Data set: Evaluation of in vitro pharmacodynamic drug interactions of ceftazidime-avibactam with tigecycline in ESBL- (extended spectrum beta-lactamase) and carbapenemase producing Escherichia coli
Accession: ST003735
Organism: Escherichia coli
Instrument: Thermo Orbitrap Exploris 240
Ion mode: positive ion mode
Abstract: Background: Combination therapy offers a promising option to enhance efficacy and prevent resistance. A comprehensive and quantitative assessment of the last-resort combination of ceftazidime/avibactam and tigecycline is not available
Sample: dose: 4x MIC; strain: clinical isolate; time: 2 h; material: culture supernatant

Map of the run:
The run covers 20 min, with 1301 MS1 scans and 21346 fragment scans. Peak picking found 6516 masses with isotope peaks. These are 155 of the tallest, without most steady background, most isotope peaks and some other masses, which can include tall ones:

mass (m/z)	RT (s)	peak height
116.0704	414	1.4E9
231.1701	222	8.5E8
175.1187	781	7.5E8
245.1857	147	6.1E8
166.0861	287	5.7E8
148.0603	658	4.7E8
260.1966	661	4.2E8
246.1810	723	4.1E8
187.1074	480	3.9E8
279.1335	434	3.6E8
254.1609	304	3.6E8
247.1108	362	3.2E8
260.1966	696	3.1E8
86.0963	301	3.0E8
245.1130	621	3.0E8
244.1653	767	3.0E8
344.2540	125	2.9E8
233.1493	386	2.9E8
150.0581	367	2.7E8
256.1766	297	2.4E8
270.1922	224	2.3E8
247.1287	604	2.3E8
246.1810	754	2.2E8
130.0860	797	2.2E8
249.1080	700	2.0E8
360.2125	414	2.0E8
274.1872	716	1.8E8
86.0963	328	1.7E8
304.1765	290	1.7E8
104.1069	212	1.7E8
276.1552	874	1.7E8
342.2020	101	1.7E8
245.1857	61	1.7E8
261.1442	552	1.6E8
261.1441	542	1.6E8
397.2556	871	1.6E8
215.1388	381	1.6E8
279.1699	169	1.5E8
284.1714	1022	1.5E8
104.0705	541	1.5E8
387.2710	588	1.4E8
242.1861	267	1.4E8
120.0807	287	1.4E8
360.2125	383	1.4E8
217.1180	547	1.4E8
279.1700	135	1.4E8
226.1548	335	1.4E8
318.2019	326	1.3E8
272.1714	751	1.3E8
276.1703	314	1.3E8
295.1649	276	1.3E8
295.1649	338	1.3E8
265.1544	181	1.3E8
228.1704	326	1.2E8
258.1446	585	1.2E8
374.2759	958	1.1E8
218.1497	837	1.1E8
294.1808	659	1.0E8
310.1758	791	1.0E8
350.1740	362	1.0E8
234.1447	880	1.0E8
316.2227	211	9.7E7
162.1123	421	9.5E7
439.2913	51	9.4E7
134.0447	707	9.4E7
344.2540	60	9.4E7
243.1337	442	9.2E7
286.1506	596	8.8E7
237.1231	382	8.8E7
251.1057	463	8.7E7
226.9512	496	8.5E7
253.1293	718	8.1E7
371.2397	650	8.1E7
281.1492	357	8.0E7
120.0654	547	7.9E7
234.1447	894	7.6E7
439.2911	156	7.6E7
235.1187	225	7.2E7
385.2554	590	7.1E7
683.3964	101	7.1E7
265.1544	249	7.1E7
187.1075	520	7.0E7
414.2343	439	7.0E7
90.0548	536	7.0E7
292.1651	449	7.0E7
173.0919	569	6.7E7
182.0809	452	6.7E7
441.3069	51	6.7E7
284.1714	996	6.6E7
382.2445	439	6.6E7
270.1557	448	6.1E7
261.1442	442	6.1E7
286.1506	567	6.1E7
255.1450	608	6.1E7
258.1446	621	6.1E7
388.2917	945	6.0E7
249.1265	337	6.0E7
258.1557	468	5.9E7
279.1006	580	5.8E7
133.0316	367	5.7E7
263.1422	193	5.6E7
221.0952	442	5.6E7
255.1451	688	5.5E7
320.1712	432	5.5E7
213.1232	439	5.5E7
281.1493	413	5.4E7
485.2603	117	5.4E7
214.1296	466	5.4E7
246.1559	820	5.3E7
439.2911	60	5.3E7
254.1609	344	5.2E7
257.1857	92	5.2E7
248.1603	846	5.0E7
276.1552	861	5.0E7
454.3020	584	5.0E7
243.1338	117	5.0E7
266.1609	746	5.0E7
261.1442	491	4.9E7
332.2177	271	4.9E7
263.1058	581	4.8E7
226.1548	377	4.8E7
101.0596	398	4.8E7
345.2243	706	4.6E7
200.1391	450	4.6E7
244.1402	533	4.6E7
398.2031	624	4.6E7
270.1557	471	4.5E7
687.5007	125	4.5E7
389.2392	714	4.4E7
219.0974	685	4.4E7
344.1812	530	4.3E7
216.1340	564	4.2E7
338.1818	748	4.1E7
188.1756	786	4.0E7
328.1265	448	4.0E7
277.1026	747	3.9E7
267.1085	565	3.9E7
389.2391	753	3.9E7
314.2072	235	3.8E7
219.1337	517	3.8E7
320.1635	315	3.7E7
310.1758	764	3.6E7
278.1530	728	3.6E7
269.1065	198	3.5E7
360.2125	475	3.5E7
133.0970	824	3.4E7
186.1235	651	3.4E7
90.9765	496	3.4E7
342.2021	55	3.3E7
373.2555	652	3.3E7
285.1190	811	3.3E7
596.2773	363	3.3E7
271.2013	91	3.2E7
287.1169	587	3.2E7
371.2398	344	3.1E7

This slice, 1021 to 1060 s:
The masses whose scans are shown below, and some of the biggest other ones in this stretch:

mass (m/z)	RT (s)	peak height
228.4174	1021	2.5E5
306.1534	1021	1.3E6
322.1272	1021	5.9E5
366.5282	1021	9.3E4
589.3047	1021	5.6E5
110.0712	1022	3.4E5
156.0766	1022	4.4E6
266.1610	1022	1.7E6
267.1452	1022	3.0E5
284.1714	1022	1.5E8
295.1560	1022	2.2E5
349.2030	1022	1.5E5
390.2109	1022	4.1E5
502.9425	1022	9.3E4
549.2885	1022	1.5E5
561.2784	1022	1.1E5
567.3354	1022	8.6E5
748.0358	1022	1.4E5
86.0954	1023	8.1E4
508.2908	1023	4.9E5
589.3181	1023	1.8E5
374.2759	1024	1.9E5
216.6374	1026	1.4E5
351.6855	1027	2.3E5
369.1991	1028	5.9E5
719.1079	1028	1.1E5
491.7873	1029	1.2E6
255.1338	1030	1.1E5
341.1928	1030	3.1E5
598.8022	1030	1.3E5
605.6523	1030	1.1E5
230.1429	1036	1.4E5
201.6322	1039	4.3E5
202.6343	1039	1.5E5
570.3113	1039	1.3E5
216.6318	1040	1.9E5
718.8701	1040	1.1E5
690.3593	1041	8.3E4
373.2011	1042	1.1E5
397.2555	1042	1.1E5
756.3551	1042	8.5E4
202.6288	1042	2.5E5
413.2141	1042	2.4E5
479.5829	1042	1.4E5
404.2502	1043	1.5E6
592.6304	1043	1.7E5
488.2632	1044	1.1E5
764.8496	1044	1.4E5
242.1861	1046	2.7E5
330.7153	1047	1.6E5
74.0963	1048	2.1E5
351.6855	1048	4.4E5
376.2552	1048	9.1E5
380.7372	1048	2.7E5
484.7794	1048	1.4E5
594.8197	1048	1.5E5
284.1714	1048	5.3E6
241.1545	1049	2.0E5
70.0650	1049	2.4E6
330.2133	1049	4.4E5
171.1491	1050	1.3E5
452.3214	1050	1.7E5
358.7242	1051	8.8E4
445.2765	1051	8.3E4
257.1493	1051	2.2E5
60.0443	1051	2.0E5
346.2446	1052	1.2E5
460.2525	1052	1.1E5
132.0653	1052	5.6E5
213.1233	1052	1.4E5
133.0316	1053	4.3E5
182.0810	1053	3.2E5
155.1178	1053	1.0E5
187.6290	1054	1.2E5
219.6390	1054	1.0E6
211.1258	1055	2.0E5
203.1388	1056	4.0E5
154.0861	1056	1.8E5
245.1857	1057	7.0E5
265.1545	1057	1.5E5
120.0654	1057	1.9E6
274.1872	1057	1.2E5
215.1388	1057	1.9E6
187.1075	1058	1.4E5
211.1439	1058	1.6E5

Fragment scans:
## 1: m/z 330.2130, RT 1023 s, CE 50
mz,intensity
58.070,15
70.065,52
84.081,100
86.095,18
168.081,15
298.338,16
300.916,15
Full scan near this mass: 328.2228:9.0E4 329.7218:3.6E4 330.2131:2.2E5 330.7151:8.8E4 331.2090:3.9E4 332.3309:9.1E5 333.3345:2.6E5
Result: C14H28N5O4+; most likely C14H27N5O4 as [M+H]+. No structure assigned. This scan alone may not settle the call.
Peak formulas, by exact mass:
  70.065 C4H8N+
  84.081 C5H10N+
  168.081 C12H10N+

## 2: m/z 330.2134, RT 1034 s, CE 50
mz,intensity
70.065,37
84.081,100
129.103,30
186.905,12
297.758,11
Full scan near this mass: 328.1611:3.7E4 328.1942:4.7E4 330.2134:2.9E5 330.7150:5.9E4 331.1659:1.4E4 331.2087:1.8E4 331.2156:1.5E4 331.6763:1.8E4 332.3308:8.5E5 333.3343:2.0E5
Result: C14H28N5O4+; most likely C14H27N5O4 as [M+H]+. No structure assigned.
Peak formulas, by exact mass:
  70.065 C4H8N+
  84.081 C5H10N+
  129.103 C6H13N2O+

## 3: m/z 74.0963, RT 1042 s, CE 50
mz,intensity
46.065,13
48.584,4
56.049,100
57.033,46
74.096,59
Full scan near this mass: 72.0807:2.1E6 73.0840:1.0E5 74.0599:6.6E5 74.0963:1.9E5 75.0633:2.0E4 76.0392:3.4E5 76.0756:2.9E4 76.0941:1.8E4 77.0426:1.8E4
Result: C4H12N+; most likely C4H11N as [M+H]+. No structure assigned. The spectrum may be mixed.

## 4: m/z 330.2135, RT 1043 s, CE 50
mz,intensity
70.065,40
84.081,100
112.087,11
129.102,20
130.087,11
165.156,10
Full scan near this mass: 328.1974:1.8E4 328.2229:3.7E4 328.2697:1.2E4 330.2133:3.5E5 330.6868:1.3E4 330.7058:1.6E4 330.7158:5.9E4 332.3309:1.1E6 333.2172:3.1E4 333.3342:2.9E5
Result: C14H28N5O4+; most likely C14H27N5O4 as [M+H]+. No structure assigned.
Peak formulas, by exact mass:
  70.065 C4H8N+
  84.081 C5H10N+
  112.087 C5H10N3+
  129.102 C6H13N2O+
  130.087 C6H12NO2+

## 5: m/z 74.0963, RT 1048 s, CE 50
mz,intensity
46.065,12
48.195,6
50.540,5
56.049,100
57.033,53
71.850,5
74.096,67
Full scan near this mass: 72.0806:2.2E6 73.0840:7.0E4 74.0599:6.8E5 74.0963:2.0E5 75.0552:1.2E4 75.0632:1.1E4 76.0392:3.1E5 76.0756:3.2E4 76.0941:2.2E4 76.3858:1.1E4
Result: Ion formula probably C4H12N+. The spectrum may be mixed.

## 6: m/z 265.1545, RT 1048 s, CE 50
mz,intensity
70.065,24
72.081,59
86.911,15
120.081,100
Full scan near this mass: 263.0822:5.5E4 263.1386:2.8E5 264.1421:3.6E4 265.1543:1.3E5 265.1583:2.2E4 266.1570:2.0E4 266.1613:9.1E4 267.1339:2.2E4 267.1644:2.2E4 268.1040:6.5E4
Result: C14H21N2O3+; most likely C14H20N2O3 as [M+H]+. No structure assigned. Likely class: Carboxylic acids and derivatives.
Possible structures for C14H20N2O3 [M+H]+ (probability):
  0.22 Valylphenylalanine, CC(C)C(N)C(=O)NC(Cc1ccccc1)C(=O)O
  0.05 Phenylalanylvaline, CC(C)C(NC(=O)C(N)Cc1ccccc1)C(=O)O
  0.73 not listed
Peak formulas, by exact mass:
  70.065 C4H8N+
  72.081 C4H10N+
  120.081 C8H10N+

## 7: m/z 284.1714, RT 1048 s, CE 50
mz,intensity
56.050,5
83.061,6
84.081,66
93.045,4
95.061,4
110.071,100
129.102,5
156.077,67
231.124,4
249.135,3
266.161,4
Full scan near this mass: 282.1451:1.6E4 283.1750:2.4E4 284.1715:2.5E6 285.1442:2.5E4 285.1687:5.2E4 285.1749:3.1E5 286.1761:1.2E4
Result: [M+H]+ of C12H21N5O3; a weak lead is Histidinyl-Lysine, NCCCCC(NC(=O)C(N)Cc1c[nH]cn1)C(=O)O or something close to it. Likely class: Carboxylic acids and derivatives.
Possible structures for C12H21N5O3 [M+H]+ (probability):
  0.33 Histidinyl-Lysine, NCCCCC(NC(=O)C(N)Cc1c[nH]cn1)C(=O)O
  0.14 lysylhistidine, NCCCCC(N)C(=O)NC(Cc1cnc[nH]1)C(=O)O
  0.53 not listed
Peak formulas, by exact mass:
  56.050 C3H6N+
  83.061 C4H7N2+
  84.081 C5H10N+
  95.061 C5H7N2+
  110.071 C5H8N3+
  129.102 C6H13N2O+
  156.077 C6H10N3O2+
  231.124 C12H15N4O+ (loss of 2 H2O + NH3)

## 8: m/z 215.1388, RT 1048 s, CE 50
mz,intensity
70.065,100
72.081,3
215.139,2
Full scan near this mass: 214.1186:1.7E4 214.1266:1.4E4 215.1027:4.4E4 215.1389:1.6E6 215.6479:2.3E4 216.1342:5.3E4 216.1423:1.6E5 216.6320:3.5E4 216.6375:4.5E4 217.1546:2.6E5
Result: Likely H-Pro-Val-OH, CC(C)C(NC(=O)C1CCCN1)C(=O)O or a close isomer (C10H18N2O3, [M+H]+). Likely class: Carboxylic acids and derivatives.
Peak formulas, by exact mass:
  70.065 C4H8N+
  215.139 C10H19N2O3+ (precursor)

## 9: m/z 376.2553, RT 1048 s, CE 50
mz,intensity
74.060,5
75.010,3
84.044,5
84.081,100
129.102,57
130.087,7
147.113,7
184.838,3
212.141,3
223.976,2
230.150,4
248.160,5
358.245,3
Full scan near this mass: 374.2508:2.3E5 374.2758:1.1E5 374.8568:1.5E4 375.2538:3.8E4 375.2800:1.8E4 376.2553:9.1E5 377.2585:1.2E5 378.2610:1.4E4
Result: C16H34N5O5+; most likely C16H33N5O5 as [M+H]+. No structure assigned. Likely class: Polypeptides.
Possible structures for C16H33N5O5 [M+H]+ (probability):
  0.21 lysylthreonyllysine, CC(O)C(NC(=O)C(N)CCCCN)C(=O)NC(CCCCN)C(=O)O
  0.06 threonyllysyllysine, CC(O)C(N)C(=O)NC(CCCCN)C(=O)NC(CCCCN)C(=O)O
  0.73 not listed
Peak formulas, by exact mass:
  74.060 C3H8NO+
  84.044 C4H6NO+
  84.081 C5H10N+
  129.102 C6H13N2O+
  130.087 C6H12NO2+
  147.113 C6H15N2O2+
  248.160 C10H22N3O4+

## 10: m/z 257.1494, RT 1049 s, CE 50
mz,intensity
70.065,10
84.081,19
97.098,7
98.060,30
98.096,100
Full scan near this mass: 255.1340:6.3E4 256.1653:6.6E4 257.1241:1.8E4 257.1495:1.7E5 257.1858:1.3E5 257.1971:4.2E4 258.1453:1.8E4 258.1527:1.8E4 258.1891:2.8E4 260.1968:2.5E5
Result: C12H21N2O4+; most likely C12H20N2O4 as [M+H]+. No structure assigned. Likely class: Carboxylic acids and derivatives. The spectrum may be mixed.
Possible structures for C12H20N2O4 [M+H]+ (probability):
  0.10 CCC(C)C(NC(=O)CN1CCCC1=O)C(=O)O
  0.06 CC(C)CC(NC(=O)C1CCCN1C=O)C(=O)O (in silico)
  0.05 CCC(C)C(NC(=O)C1CCCN1C=O)C(=O)O (in silico)
  0.03 CC(C)CC(NC(=O)CN1CCCC1=O)C(=O)O
  0.76 not listed
Peak formulas, by exact mass:
  70.065 C4H8N+
  84.081 C5H10N+
  98.060 C5H8NO+
  98.096 C6H12N+

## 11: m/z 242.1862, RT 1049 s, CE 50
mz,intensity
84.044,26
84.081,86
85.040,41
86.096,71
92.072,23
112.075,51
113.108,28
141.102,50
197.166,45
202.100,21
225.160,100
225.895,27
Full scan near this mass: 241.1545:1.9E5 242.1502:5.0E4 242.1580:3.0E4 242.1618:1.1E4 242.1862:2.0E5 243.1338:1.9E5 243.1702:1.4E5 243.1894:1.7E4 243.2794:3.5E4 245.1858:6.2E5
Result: C12H24N3O2+; most likely C12H23N3O2 as [M+H]+. No structure assigned.
Possible structures for C12H23N3O2 [M+H]+ (probability):
  0.34 3-(4-aminobutyl)-6-(2-methylpropyl)piperazine-2,5-dione, CC(C)CC1NC(=O)C(CCCCN)NC1=O
  0.12 3-(4-aminobutyl)-6-[(2S)-butan-2-yl]piperazine-2,5-dione, CCC(C)C1NC(=O)C(CCCCN)NC1=O (in silico)
  0.54 not listed
Peak formulas, by exact mass:
  84.044 C4H6NO+
  84.081 C5H10N+
  85.040 C3H5N2O+
  86.096 C5H12N+
  112.075 C6H10NO+
  113.108 C6H13N2+
  141.102 C7H13N2O+
  225.160 C12H21N2O2+ (loss of NH3)

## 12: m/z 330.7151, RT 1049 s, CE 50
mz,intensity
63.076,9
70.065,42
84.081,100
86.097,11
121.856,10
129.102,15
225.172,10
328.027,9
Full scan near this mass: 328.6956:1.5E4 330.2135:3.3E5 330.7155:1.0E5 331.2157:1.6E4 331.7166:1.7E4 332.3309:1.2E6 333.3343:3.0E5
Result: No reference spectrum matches. No formula scored well. Low-mass fragments fit 129.102 C6H13N2O+, 84.081 C5H10N+, 70.065 C4H8N+.

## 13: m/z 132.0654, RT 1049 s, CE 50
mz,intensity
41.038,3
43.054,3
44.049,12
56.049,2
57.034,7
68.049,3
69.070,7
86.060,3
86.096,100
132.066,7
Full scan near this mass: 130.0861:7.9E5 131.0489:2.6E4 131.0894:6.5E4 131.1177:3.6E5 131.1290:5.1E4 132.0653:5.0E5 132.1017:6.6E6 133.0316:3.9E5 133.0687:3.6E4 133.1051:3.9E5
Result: Composition C5H10NO3+; not identified further. Much of the strong signal is not assigned to this ion. The spectrum may be mixed.

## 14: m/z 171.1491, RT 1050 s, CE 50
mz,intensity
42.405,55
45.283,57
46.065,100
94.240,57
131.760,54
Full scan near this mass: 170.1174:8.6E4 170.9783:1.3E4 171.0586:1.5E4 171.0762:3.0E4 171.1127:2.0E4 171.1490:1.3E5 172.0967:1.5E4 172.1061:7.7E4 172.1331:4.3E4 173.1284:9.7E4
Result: Composition C9H19N2O+; not identified further. This scan alone may not settle the call. Much of the strong signal is not assigned to this ion.

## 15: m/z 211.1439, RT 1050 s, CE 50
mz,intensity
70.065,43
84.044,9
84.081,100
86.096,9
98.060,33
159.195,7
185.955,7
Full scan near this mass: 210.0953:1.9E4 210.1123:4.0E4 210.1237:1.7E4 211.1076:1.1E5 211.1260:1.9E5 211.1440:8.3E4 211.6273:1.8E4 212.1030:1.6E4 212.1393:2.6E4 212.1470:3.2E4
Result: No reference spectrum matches. No formula scored well. Low-mass fragments fit 98.060 C5H8NO+, 86.096 C5H12N+, 84.081 C5H10N+, 84.044 C4H6NO+, 70.065 C4H8N+. The spectrum may be mixed.

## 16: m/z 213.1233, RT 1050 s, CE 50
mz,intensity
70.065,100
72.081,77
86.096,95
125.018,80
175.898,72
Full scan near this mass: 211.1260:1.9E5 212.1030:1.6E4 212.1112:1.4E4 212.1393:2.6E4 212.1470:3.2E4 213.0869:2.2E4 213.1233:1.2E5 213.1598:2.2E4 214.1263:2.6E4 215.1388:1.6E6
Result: C10H17N2O3+; most likely C10H16N2O3 as [M+H]+. No structure assigned.
Peak formulas, by exact mass:
  70.065 C4H8N+
  72.081 C4H10N+
  86.096 C5H12N+

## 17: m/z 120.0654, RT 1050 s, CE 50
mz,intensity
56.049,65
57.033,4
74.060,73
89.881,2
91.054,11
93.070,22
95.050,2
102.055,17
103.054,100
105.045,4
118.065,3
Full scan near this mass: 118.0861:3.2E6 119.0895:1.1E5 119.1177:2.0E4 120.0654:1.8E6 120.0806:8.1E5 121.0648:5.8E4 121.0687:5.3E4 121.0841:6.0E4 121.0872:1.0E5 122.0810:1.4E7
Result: Composition C4H10NO3+; not identified further. Likely class: Carboxylic acids and derivatives.
Peak formulas, by exact mass:
  56.049 C3H6N+ (loss of CH2O2 + H2O)
  57.033 C3H5O+ (loss of CH5NO2)
  74.060 C3H8NO+ (loss of CH2O2)
  102.055 C4H8NO2+ (loss of H2O)

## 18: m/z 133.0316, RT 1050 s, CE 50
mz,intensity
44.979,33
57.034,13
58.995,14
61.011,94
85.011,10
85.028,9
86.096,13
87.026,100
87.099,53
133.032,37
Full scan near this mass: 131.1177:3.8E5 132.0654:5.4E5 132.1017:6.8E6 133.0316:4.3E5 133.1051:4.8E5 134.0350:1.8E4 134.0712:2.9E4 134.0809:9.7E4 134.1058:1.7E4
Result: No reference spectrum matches. No formula scored well. Neutral losses: CH2O2 to 87.026. Low-mass fragments fit 85.028 C4H5O2+, 57.034 C3H5O+. The spectrum may be mixed.

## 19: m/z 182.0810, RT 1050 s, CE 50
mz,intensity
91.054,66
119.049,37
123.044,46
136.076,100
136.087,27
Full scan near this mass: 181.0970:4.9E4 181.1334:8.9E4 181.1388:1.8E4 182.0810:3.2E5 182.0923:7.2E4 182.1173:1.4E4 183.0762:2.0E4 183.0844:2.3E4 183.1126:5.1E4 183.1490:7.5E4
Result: [M+H]+ of C9H11NO3; a weak lead is Tyrosine, NC(Cc1ccc(O)cc1)C(=O)O or something close to it.
Possible structures for C9H11NO3 [M+H]+ (probability):
  0.37 Tyrosine, NC(Cc1ccc(O)cc1)C(=O)O
  0.05 3-Hydroxyphenylalanine, NC(Cc1cccc(O)c1)C(=O)O
  0.58 not listed
Peak formulas, by exact mass:
  91.054 C7H7+ (loss of C2H5NO3)
  119.049 C8H7O+ (loss of CH5NO2)
  123.044 C7H7O2+ (loss of C2H5NO)
  136.076 C8H10NO+ (loss of CH2O2)

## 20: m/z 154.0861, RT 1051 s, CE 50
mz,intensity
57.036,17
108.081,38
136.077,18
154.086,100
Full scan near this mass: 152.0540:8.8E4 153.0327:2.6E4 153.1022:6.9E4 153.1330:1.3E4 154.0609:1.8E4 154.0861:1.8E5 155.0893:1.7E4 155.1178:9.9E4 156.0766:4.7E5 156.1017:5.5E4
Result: C8H12NO2+; most likely C8H11NO2 as [M+H]+. No structure assigned.
Peak formulas, by exact mass:
  108.081 C7H10N+ (loss of CH2O2)
  136.077 C8H10NO+ (loss of H2O)
  154.086 C8H12NO2+ (precursor)

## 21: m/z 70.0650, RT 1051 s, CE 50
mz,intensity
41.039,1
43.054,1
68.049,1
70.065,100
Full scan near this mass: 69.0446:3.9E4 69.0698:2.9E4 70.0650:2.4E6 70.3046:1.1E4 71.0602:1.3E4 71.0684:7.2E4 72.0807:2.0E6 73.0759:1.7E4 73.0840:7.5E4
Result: Composition C4H8N+; not identified further.
Peak formulas, by exact mass:
  41.039 C3H5+ (loss of CH3N)
  43.054 C3H7+ (loss of HCN)
  70.065 C4H8N+ (precursor)

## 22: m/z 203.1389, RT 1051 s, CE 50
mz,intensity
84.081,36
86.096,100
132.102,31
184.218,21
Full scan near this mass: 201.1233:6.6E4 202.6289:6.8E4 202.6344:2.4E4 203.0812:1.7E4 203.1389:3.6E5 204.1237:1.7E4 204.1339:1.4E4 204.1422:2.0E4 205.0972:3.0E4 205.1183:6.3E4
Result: C9H19N2O3+; most likely C9H18N2O3 as [M+H]+. No structure assigned.
Peak formulas, by exact mass:
  84.081 C5H10N+
  86.096 C5H12N+
  132.102 C6H14NO2+ (loss of C3H5NO)

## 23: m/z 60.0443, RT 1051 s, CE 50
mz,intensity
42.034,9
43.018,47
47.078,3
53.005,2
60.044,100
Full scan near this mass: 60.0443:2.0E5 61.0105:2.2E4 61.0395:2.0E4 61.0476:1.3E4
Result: [M+H]+ of C2H5NO, probably Acetamide, CC(N)=O. Likely class: Carboximidic acids and derivatives.
Possible structures for C2H5NO [M+H]+ (probability):
  0.81 Acetamide, CC(N)=O
  0.19 not listed
Peak formulas, by exact mass:
  42.034 C2H4N+ (loss of H2O)
  43.018 C2H3O+ (loss of NH3)
  60.044 C2H6NO+ (precursor)

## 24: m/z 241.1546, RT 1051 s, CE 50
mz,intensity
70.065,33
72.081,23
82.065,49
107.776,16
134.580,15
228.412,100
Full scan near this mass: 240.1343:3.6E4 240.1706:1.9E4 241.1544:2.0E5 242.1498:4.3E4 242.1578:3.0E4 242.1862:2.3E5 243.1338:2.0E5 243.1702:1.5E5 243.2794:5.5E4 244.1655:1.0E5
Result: C12H21N2O3+; most likely C12H20N2O3 as [M+H]+. No structure assigned. Much of the strong signal is not assigned to this ion.

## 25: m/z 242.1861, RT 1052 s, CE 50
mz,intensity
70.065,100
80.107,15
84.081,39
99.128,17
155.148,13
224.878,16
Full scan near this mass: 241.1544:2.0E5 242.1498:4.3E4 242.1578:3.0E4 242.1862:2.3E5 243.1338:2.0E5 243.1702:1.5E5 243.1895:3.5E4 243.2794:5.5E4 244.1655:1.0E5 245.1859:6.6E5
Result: Ion formula probably C12H24N3O2+.
Peak formulas, by exact mass:
  70.065 C4H8N+
  84.081 C5H10N+

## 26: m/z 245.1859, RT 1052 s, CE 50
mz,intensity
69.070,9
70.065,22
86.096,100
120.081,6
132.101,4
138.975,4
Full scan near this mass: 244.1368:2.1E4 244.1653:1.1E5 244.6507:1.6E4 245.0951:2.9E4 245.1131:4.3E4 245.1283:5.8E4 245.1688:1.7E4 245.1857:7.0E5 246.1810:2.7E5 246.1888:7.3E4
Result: [M+H]+ of C12H24N2O3; a weak lead is H-Leu-Ile-OH, CCC(C)C(NC(=O)C(N)CC(C)C)C(=O)O or something close to it.
Peak formulas, by exact mass:
  69.070 C5H9+
  70.065 C4H8N+
  86.096 C5H12N+
  120.081 C8H10N+
  132.101 C6H14NO2+

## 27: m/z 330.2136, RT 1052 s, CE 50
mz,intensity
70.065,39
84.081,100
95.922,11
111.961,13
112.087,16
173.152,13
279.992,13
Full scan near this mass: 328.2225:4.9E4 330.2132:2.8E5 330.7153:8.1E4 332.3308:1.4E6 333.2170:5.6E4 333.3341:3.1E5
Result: C14H28N5O4+; most likely C14H27N5O4 as [M+H]+. No structure assigned.
Peak formulas, by exact mass:
  70.065 C4H8N+
  84.081 C5H10N+
  112.087 C5H10N3+

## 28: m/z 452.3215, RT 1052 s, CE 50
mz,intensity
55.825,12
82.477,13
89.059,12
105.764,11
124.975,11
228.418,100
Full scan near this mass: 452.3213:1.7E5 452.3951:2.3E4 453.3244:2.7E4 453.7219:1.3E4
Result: Ion formula probably C22H46NO8+. This scan alone may not settle the call. Much of the strong signal is not assigned to this ion.

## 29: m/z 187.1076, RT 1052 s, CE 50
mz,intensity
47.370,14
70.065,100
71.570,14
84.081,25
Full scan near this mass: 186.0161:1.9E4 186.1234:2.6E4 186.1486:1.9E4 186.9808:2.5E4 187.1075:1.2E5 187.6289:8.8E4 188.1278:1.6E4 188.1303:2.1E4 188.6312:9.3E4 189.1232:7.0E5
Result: C8H15N2O3+; most likely C8H14N2O3 as [M+H]+. No structure assigned. Likely class: Carboxylic acids and derivatives.
Possible structures for C8H14N2O3 [M+H]+ (probability):
  0.23 Alanyl-proline, CC(N)C(=O)N1CCCC1C(=O)O
  0.03 H-pro-ala-oh, CC(NC(=O)C1CCCN1)C(=O)O
  0.74 not listed
Peak formulas, by exact mass:
  70.065 C4H8N+
  84.081 C5H10N+

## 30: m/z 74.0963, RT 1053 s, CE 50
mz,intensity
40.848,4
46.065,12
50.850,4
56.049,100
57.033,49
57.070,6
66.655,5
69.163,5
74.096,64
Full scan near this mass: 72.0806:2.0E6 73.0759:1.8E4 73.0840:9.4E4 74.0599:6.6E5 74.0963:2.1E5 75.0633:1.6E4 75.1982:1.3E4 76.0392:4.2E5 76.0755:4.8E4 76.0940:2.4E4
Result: C4H12N+; most likely C4H11N as [M+H]+. No structure assigned. The spectrum may be mixed.

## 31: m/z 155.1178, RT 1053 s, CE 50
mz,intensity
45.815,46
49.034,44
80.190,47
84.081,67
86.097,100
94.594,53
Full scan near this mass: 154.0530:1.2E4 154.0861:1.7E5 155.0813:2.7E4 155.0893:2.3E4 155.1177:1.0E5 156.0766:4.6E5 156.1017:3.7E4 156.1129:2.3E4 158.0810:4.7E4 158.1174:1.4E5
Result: C8H15N2O+; most likely C8H14N2O as [M+H]+. No structure assigned. Much of the strong signal is not assigned to this ion.

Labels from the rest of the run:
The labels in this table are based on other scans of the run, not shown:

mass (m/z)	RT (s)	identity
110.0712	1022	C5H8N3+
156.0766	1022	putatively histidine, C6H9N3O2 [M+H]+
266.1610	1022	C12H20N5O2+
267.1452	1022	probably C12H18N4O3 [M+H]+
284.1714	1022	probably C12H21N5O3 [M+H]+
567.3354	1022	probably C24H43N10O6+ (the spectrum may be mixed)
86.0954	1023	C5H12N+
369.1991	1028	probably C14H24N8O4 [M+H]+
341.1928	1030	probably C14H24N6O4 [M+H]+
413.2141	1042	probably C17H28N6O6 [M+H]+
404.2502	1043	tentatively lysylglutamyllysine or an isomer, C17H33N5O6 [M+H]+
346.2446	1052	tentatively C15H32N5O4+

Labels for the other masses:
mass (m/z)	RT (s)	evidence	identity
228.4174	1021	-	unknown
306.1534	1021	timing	probably [M+Na]+ of the molecule that gives 284.1714 (C12H21N5O3)
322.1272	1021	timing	probably [M+K]+ of the molecule that gives 284.1714 (C12H21N5O3)
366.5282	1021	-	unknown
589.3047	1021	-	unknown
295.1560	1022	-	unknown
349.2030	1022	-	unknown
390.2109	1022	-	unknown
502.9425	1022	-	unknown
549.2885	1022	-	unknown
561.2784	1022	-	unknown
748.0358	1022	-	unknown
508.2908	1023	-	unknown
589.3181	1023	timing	probably [2M+Na]+ of the molecule that gives 284.1714 (C12H21N5O3)
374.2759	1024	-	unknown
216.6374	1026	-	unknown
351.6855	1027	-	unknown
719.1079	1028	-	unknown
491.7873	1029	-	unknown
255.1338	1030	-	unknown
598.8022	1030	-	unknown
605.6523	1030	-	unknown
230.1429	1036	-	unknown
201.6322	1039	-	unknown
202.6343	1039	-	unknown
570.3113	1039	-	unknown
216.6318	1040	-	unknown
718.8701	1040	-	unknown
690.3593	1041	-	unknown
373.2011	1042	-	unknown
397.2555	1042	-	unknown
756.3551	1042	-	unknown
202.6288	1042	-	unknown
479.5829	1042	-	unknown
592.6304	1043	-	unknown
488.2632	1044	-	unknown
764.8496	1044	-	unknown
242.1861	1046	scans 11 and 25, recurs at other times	probably C12H23N3O2 [M+H]+ (perhaps background, or a peak's tail)
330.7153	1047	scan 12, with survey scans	probably an isotope peak of 330.2133
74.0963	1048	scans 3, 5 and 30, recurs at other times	probably C4H11N [M+H]+ (the spectrum may be mixed) (perhaps background, or a peak's tail)
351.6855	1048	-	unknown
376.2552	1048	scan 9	probably C16H33N5O5 [M+H]+
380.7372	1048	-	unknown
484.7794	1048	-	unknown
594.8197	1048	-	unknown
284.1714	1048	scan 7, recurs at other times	tentatively Histidinyl-Lysine or an isomer, C12H21N5O3 [M+H]+ (perhaps background, or a peak's tail)
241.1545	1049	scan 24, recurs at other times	probably C12H20N2O3 [M+H]+ (the spectrum may be mixed) (perhaps background, or a peak's tail)
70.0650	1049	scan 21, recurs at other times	C4H8N+ (perhaps background, or a peak's tail)
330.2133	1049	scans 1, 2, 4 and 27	probably C14H27N5O4 [M+H]+
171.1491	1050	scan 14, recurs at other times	probably C9H19N2O+ (the spectrum may be mixed) (perhaps background, or a peak's tail)
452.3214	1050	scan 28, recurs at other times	tentatively C22H46NO8+ (the spectrum may be mixed) (perhaps background, or a peak's tail)
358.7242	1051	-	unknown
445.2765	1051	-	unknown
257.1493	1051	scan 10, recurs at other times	probably C12H20N2O4 [M+H]+ (the spectrum may be mixed) (perhaps background, or a peak's tail)
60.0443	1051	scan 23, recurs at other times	likely Acetamide, C2H5NO [M+H]+ (perhaps background, or a peak's tail)
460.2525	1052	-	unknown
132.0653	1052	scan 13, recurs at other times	probably C5H10NO3+ (the spectrum may be mixed) (perhaps background, or a peak's tail)
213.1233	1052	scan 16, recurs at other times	probably C10H16N2O3 [M+H]+ (perhaps background, or a peak's tail)
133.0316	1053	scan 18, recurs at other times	unknown (perhaps background, or a peak's tail)
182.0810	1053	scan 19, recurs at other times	tentatively Tyrosine or an isomer, C9H11NO3 [M+H]+ (perhaps background, or a peak's tail)
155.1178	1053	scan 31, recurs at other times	probably C8H14N2O [M+H]+ (the spectrum may be mixed) (perhaps background, or a peak's tail)
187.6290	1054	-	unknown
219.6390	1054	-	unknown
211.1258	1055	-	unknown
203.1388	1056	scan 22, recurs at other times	probably C9H18N2O3 [M+H]+ (perhaps background, or a peak's tail)
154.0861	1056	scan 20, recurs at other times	probably C8H11NO2 [M+H]+ (perhaps background, or a peak's tail)
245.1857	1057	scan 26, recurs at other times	tentatively H-Leu-Ile-OH or an isomer, C12H24N2O3 [M+H]+ (perhaps background, or a peak's tail)
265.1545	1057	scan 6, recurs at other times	probably C14H20N2O3 [M+H]+ (perhaps background, or a peak's tail)
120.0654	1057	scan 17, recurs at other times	C4H10NO3+ (perhaps background, or a peak's tail)
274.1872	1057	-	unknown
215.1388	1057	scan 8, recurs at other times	likely H-Pro-Val-OH or an isomer, C10H18N2O3 [M+H]+ (perhaps background, or a peak's tail)
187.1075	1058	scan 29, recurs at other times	probably C8H14N2O3 [M+H]+ (perhaps background, or a peak's tail)
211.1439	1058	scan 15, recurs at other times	unknown (perhaps background, or a peak's tail)

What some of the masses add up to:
- At 1022 s, 4 masses probably come from one molecule, C12H21N5O3: 284.1714 [M+H]+, 306.1534 [M+Na]+, 322.1272 [M+K]+ and 589.3181 [2M+Na]+.